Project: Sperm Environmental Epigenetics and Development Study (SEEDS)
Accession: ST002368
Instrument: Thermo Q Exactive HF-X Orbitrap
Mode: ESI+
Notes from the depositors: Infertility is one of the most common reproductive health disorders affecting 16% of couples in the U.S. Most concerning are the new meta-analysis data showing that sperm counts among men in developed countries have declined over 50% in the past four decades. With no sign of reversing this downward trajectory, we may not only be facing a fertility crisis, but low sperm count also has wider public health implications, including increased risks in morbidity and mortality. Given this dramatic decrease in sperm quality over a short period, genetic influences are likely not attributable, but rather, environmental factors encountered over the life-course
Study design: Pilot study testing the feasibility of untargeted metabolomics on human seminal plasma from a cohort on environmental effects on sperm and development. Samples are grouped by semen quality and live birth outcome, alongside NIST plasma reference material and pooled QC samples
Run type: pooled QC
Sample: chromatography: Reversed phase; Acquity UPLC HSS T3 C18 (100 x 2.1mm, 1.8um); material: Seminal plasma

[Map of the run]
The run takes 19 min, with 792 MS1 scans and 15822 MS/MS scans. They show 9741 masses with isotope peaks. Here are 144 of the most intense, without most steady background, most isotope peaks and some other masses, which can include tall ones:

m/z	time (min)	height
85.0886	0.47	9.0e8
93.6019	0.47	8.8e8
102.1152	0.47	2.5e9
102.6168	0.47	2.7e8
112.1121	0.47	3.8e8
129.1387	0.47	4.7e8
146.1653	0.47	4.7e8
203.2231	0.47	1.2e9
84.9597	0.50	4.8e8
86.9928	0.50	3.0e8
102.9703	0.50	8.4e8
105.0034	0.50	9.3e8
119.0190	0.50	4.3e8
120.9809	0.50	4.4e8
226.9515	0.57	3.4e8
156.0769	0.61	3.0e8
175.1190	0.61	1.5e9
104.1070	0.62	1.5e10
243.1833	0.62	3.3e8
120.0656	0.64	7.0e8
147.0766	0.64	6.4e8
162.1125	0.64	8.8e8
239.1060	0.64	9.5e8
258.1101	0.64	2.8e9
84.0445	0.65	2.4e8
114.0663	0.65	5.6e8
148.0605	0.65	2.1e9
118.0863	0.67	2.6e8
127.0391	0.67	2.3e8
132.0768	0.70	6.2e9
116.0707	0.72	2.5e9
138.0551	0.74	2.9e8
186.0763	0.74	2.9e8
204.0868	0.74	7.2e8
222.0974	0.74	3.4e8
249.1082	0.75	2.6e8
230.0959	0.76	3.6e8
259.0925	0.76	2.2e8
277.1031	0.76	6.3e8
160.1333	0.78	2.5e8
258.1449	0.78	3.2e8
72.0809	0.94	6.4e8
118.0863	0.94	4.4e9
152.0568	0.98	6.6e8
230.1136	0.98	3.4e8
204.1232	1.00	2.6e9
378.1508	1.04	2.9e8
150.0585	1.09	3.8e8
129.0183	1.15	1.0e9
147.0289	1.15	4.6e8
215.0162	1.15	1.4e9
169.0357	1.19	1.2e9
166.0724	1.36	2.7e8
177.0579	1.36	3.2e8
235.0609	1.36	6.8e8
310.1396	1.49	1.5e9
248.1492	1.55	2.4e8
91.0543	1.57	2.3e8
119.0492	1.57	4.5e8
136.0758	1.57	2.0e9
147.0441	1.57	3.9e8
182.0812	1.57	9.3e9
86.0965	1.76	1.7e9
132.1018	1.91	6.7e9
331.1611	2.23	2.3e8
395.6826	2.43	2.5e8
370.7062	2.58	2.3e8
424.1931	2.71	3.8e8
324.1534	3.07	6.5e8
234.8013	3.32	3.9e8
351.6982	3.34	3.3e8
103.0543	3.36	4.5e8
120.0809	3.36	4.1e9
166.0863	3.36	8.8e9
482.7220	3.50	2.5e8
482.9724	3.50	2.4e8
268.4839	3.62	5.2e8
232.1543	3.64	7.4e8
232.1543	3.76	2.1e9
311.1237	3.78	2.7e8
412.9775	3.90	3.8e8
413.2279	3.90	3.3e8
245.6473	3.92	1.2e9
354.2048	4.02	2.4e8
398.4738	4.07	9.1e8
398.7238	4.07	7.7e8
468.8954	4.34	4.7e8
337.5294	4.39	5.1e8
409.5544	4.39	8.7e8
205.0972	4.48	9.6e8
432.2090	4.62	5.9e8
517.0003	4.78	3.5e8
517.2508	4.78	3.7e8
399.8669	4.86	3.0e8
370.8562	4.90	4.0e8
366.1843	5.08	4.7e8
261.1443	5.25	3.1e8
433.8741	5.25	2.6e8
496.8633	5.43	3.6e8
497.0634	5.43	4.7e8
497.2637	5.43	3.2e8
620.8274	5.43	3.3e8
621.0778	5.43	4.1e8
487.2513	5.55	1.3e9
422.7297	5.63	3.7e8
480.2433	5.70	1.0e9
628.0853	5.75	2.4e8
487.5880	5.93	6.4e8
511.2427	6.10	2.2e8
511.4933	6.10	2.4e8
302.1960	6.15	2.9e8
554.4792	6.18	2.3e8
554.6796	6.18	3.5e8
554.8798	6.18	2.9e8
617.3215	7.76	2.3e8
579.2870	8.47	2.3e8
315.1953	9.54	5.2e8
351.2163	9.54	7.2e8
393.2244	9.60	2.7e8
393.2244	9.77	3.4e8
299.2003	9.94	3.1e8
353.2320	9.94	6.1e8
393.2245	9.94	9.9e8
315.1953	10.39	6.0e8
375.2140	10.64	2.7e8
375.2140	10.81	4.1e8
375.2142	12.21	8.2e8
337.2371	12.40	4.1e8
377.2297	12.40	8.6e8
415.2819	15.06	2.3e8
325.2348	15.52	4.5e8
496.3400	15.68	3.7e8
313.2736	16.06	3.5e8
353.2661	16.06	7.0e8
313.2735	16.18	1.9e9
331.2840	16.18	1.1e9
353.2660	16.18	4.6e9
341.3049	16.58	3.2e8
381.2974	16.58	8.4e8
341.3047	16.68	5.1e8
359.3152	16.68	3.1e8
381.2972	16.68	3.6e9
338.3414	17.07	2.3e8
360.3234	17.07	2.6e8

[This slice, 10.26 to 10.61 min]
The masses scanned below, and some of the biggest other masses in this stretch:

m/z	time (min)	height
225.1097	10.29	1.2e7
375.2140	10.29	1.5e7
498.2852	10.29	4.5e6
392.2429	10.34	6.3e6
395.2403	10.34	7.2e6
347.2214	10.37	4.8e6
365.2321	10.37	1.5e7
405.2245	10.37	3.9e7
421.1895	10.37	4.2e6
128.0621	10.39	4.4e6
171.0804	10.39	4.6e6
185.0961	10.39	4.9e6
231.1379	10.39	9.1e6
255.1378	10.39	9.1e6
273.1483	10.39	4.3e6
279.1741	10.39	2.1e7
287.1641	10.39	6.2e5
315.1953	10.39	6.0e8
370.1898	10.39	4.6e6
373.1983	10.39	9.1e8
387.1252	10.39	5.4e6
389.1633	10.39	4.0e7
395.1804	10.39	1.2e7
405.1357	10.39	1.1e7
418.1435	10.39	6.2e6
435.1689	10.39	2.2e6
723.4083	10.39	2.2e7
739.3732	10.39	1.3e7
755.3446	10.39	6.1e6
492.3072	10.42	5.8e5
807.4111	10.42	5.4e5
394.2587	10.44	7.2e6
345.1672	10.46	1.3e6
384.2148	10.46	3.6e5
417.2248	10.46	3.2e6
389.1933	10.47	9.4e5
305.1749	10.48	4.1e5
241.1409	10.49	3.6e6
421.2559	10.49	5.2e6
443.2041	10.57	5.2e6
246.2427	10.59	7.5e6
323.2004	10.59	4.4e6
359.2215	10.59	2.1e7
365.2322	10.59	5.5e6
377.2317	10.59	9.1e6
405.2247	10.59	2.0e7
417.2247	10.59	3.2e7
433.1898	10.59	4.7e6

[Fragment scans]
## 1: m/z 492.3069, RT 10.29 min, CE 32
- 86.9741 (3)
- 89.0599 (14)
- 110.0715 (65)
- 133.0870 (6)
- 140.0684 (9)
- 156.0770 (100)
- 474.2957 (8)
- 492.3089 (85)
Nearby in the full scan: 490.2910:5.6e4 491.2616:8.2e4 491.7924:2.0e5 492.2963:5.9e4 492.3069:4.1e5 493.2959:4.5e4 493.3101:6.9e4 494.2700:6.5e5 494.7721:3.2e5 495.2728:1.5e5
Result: C26H42N3O6+; most likely C26H41N3O6 as [M+H]+. No structure assigned. Confidence 0.79.
Ranked candidates for C26H41N3O6 [M+H]+: CCCCCC(O)C=CC1C(O)CC(=O)C1CCCCCCC(=O)NC(Cc1cnc[nH]1)C(=O)O (in silico), p=17% | none of these, p=83%
Annotated peaks: 492.3089 precursor | 474.2957 C26H40N3O5+ (loss of H2O) | 156.0770 C6H10N3O2+ | 110.0715 C5H8N3+

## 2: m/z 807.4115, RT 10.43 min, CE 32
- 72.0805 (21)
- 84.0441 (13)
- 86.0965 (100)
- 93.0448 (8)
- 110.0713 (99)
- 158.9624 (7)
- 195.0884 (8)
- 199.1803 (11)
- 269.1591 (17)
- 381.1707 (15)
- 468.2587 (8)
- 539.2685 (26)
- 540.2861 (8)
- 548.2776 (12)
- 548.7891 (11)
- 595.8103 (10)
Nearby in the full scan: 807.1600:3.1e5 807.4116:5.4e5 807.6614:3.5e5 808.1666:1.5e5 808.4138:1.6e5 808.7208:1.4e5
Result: Fragments with one fitting formula: 110.0713 C5H8N3+, 93.0448 C5H5N2+, 86.0965 C5H12N+, 84.0441 C4H6NO+, 72.0805 C4H10N+. The spectrum may be mixed.

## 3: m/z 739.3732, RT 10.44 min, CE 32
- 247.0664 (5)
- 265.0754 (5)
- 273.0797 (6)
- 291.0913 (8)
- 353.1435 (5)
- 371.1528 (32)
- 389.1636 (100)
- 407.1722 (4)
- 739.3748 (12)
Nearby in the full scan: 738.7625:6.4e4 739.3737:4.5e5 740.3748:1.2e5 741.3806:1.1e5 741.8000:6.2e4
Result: No annotation.

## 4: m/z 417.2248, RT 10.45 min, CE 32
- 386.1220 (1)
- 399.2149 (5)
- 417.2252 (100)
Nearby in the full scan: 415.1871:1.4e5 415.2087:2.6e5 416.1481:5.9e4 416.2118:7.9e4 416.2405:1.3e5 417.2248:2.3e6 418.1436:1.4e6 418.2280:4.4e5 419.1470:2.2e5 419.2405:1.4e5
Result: Tentative composition C22H34NaO6+. Confidence 0.62.
Annotated peaks: 417.2252 precursor | 399.2149 C22H32NaO5+ (loss of H2O)

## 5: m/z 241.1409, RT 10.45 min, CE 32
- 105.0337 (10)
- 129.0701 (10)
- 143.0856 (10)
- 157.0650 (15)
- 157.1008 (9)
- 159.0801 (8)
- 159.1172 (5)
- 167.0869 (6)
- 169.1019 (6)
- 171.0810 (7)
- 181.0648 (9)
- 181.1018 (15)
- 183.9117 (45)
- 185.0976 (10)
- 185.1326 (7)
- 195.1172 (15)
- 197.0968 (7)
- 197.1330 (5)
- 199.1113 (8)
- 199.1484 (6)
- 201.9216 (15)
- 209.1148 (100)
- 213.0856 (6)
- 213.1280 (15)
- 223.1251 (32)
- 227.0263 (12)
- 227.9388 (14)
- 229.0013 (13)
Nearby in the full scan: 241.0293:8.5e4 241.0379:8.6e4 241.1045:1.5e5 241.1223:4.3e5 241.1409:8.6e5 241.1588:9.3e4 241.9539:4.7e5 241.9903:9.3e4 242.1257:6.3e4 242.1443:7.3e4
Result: Precursor loses CH4O to 209.1148.

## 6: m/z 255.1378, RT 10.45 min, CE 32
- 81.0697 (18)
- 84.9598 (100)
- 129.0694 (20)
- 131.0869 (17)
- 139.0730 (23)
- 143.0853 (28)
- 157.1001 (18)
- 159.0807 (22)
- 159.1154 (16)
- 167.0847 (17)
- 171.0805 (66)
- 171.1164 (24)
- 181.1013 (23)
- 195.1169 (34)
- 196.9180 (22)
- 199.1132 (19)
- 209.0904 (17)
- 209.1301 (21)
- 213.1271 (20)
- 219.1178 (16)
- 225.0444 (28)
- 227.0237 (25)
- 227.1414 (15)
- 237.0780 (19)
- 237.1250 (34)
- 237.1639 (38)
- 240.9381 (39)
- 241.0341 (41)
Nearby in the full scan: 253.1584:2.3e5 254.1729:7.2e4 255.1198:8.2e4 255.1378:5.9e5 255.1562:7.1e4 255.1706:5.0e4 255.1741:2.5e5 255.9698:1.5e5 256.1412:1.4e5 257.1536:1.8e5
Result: Tentative composition C17H19O2+.

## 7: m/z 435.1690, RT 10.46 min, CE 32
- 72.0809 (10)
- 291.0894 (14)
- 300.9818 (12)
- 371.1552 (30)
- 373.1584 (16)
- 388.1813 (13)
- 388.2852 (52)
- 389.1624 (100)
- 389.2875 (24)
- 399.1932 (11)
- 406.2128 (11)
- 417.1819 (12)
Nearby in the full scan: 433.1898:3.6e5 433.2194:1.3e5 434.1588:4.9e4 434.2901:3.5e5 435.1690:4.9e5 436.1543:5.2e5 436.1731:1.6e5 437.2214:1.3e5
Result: Precursor loses HCl to 399.1932. Fragments with one fitting formula: 72.0809 C4H10N+.

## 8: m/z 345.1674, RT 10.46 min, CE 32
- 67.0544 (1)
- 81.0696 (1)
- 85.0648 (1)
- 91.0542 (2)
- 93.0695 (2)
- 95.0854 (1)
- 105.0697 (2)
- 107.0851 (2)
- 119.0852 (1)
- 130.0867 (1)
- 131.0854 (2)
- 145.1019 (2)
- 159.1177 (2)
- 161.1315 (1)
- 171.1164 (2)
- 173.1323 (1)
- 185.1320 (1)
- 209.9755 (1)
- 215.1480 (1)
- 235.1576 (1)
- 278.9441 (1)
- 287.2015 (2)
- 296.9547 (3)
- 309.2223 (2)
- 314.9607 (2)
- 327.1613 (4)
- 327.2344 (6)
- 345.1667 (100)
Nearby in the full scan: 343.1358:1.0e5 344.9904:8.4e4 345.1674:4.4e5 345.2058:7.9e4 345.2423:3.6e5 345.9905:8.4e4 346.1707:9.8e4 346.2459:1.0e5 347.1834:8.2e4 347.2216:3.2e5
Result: Tentative composition C18H26NaO5+. The spectrum may be mixed.

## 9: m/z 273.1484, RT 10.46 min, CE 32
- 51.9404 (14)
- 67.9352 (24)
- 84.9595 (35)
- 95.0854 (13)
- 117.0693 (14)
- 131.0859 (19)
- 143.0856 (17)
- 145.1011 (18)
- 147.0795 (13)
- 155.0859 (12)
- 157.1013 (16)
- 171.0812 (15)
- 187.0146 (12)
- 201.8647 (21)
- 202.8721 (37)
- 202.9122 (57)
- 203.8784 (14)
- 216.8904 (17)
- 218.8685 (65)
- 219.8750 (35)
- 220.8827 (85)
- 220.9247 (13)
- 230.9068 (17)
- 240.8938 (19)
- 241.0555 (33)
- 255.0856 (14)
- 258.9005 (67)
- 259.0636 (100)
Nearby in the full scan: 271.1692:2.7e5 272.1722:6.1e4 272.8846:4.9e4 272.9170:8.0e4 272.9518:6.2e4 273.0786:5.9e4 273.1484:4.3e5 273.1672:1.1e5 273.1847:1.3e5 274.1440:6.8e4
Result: Composition C17H21O3+; not identified further. This scan alone may not settle the call. Much of the strong signal is not assigned to this ion. The spectrum may be mixed.

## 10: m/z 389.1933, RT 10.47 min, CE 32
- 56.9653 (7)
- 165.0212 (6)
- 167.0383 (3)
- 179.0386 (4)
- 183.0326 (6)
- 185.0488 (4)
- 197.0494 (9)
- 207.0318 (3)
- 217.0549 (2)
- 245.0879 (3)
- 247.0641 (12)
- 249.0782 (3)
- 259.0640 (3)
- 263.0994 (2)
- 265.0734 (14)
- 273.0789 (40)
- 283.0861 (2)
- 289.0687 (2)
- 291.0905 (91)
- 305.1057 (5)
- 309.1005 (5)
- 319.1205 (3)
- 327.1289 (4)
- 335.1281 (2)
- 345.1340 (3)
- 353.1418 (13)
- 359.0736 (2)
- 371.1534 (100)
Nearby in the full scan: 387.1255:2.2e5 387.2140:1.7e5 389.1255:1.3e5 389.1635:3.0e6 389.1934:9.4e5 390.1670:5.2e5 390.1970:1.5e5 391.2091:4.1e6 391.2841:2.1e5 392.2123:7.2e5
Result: Tentative composition C20H30NaO6+. Another ion of the same compound would help confirm this. The spectrum may be mixed.

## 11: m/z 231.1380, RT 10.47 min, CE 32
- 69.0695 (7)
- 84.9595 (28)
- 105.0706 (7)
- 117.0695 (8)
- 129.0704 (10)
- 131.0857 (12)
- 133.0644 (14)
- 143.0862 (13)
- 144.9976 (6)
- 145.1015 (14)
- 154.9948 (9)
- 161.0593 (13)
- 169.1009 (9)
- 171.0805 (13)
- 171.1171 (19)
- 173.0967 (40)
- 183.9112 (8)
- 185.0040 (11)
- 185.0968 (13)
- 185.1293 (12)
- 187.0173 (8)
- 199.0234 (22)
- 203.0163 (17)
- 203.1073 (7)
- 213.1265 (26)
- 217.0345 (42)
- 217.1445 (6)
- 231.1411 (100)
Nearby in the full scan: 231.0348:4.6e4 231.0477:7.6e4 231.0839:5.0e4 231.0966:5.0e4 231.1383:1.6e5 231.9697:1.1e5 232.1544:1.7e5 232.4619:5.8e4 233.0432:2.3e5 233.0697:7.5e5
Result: Precursor loses H2O to 213.1265, C2H4O2 to 171.1171. Fragments with one fitting formula: 171.1171 C13H15+, 169.1009 C13H13+, 145.1015 C11H13+, 143.0862 C11H11+, 131.0857 C10H11+, 129.0704 C10H9+, 117.0695 C9H9+, 69.0695 C5H9+. The spectrum may be mixed.

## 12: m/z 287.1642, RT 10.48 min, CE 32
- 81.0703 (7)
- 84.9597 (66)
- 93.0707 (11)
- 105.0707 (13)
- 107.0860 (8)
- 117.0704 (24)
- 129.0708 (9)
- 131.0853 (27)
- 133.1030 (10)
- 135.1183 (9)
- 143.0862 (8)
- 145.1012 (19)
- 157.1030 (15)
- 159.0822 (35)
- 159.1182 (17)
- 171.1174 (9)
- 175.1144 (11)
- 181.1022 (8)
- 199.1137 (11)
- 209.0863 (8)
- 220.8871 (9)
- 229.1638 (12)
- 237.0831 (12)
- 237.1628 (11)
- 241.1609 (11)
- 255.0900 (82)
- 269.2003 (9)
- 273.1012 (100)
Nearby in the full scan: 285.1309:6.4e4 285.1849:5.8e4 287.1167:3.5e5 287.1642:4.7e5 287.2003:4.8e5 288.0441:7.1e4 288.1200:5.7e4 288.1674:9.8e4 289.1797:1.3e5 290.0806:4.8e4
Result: Tentative composition C18H23O3+. This spectrum alone may not be enough to confirm it. Much of the strong signal is not assigned to this ion. The spectrum may be mixed.

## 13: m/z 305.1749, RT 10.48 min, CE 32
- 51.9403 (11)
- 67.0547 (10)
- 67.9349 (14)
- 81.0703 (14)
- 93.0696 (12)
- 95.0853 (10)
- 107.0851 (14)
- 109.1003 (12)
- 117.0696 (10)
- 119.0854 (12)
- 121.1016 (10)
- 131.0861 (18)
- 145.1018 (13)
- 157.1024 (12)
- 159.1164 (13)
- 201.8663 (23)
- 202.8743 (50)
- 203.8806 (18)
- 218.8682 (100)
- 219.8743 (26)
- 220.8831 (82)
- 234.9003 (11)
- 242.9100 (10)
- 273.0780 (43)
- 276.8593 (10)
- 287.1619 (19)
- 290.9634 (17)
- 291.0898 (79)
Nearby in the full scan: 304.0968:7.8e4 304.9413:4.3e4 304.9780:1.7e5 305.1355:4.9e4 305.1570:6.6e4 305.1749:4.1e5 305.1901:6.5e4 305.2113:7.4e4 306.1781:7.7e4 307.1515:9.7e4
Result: Tentative composition C18H25O4+. Much of the strong signal is not assigned to this ion. The spectrum may be mixed.

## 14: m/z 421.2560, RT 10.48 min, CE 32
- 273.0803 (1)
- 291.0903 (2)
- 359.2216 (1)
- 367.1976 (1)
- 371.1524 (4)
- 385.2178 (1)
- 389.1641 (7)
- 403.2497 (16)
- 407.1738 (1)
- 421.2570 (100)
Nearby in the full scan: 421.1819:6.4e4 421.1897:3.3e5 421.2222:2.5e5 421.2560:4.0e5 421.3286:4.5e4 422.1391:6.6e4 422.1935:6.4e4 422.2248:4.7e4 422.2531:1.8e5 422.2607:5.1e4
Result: Tentative composition C22H38NaO6+. This scan alone may not settle the call. The spectrum may be mixed.

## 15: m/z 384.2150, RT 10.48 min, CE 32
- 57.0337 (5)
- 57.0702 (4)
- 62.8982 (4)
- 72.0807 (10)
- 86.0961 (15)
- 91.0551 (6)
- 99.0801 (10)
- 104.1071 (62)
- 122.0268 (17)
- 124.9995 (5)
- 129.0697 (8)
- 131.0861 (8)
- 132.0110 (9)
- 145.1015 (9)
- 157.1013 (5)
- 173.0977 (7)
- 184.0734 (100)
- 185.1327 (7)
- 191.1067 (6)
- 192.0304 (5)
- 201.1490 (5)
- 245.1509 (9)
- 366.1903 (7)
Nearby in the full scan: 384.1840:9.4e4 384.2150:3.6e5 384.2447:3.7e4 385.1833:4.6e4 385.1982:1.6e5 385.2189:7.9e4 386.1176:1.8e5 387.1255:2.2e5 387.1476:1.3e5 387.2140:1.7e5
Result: A weak lead: LPC 8:0, C16H34NO7P, [M+H]+. Confidence 0.58.
Annotated peaks: 201.1490 C11H21O3+ (loss of C5H14NO4P) | 191.1067 C12H15O2+ | 185.1327 C14H17+ | 184.0734 C5H15NO4P+ | 157.1013 C12H13+ | 145.1015 C11H13+ | 131.0861 C10H11+ | 129.0697 C10H9+ | 124.9995 C2H6O4P+ | 104.1071 C5H14NO+ | 99.0801 C6H11O+ | 91.0551 C7H7+ | 86.0961 C5H12N+ | 72.0807 C4H10N+ | 57.0337 C3H5O+

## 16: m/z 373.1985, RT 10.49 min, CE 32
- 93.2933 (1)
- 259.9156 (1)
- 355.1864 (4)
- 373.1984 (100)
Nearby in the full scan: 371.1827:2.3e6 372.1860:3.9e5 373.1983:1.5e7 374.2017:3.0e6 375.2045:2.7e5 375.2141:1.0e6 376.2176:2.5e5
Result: Composition C20H30NaO5+; not identified further. This scan alone may not settle the call.

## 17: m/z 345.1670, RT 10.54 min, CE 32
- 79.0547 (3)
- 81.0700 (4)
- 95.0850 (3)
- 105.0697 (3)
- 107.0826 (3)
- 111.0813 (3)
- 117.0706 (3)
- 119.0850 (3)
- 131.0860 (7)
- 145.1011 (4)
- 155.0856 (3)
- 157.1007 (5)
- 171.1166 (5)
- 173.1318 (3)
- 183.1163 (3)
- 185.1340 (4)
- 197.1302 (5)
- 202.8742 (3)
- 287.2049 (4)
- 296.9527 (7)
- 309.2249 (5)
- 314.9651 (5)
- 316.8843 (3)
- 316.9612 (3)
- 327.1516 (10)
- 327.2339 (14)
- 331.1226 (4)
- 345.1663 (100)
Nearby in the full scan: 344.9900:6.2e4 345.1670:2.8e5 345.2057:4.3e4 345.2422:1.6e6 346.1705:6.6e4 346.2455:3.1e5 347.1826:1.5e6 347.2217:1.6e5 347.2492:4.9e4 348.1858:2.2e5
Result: Tentative composition C18H26NaO5+. The spectrum may be mixed.

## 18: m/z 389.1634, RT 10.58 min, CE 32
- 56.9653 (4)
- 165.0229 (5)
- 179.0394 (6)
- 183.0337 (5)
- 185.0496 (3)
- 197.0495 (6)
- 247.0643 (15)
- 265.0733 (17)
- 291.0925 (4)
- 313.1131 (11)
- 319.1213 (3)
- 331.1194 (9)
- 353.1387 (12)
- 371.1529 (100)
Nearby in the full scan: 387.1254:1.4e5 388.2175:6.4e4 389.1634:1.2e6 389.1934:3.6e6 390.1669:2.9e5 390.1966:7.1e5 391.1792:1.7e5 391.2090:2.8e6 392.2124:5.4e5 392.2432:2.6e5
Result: Reads as metal adduct ion. Confidence 0.52. The spectrum may be mixed.

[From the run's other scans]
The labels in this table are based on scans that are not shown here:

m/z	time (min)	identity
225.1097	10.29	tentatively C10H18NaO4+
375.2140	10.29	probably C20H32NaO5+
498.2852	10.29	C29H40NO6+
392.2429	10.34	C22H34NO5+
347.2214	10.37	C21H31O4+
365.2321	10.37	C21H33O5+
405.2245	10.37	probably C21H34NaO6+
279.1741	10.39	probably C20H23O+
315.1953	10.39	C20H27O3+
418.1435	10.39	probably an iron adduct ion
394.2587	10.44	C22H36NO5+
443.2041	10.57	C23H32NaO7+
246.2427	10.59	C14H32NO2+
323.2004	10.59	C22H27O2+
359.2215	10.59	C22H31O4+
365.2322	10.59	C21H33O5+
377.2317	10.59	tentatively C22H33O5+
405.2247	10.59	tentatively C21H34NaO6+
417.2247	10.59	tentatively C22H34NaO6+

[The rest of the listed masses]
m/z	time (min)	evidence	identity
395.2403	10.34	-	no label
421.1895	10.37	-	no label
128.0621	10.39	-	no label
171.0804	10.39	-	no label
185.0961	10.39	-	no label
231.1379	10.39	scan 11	no label
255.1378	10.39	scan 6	tentatively C17H19O2+
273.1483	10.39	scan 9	probably C17H21O3+ (the spectrum may be mixed)
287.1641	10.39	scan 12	tentatively C18H23O3+ (the spectrum may be mixed)
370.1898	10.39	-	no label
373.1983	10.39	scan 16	probably C20H30NaO5+, which with 395.1804 and 723.4083 fits [M+Na]+ of C20H30O5
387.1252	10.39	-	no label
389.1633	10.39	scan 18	probably a metal adduct ion
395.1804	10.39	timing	probably [M+2Na-H]+ of the molecule that gives 373.1983 (C20H30O5)
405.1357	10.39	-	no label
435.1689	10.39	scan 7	no label
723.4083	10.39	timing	probably [2M+Na]+ of the molecule that gives 373.1983 (C20H30O5)
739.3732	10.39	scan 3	no label
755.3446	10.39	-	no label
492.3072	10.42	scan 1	probably C26H41N3O6 [M+H]+
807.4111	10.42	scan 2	no label
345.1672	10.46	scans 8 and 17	tentatively C18H26NaO5+ (the spectrum may be mixed)
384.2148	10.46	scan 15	tentatively LPC 8:0, C16H34NO7P [M+H]+
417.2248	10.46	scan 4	tentatively C22H34NaO6+
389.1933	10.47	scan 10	tentatively C20H30NaO6+ (the spectrum may be mixed)
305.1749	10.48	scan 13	tentatively C18H25O4+ (the spectrum may be mixed)
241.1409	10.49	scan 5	no label
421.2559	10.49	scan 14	tentatively C22H38NaO6+ (the spectrum may be mixed)
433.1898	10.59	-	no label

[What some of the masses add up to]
- At 10.39 min, 3 masses probably come from one molecule, C20H30O5: 373.1983 [M+Na]+, 395.1804 [M+2Na-H]+ and 723.4083 [2M+Na]+.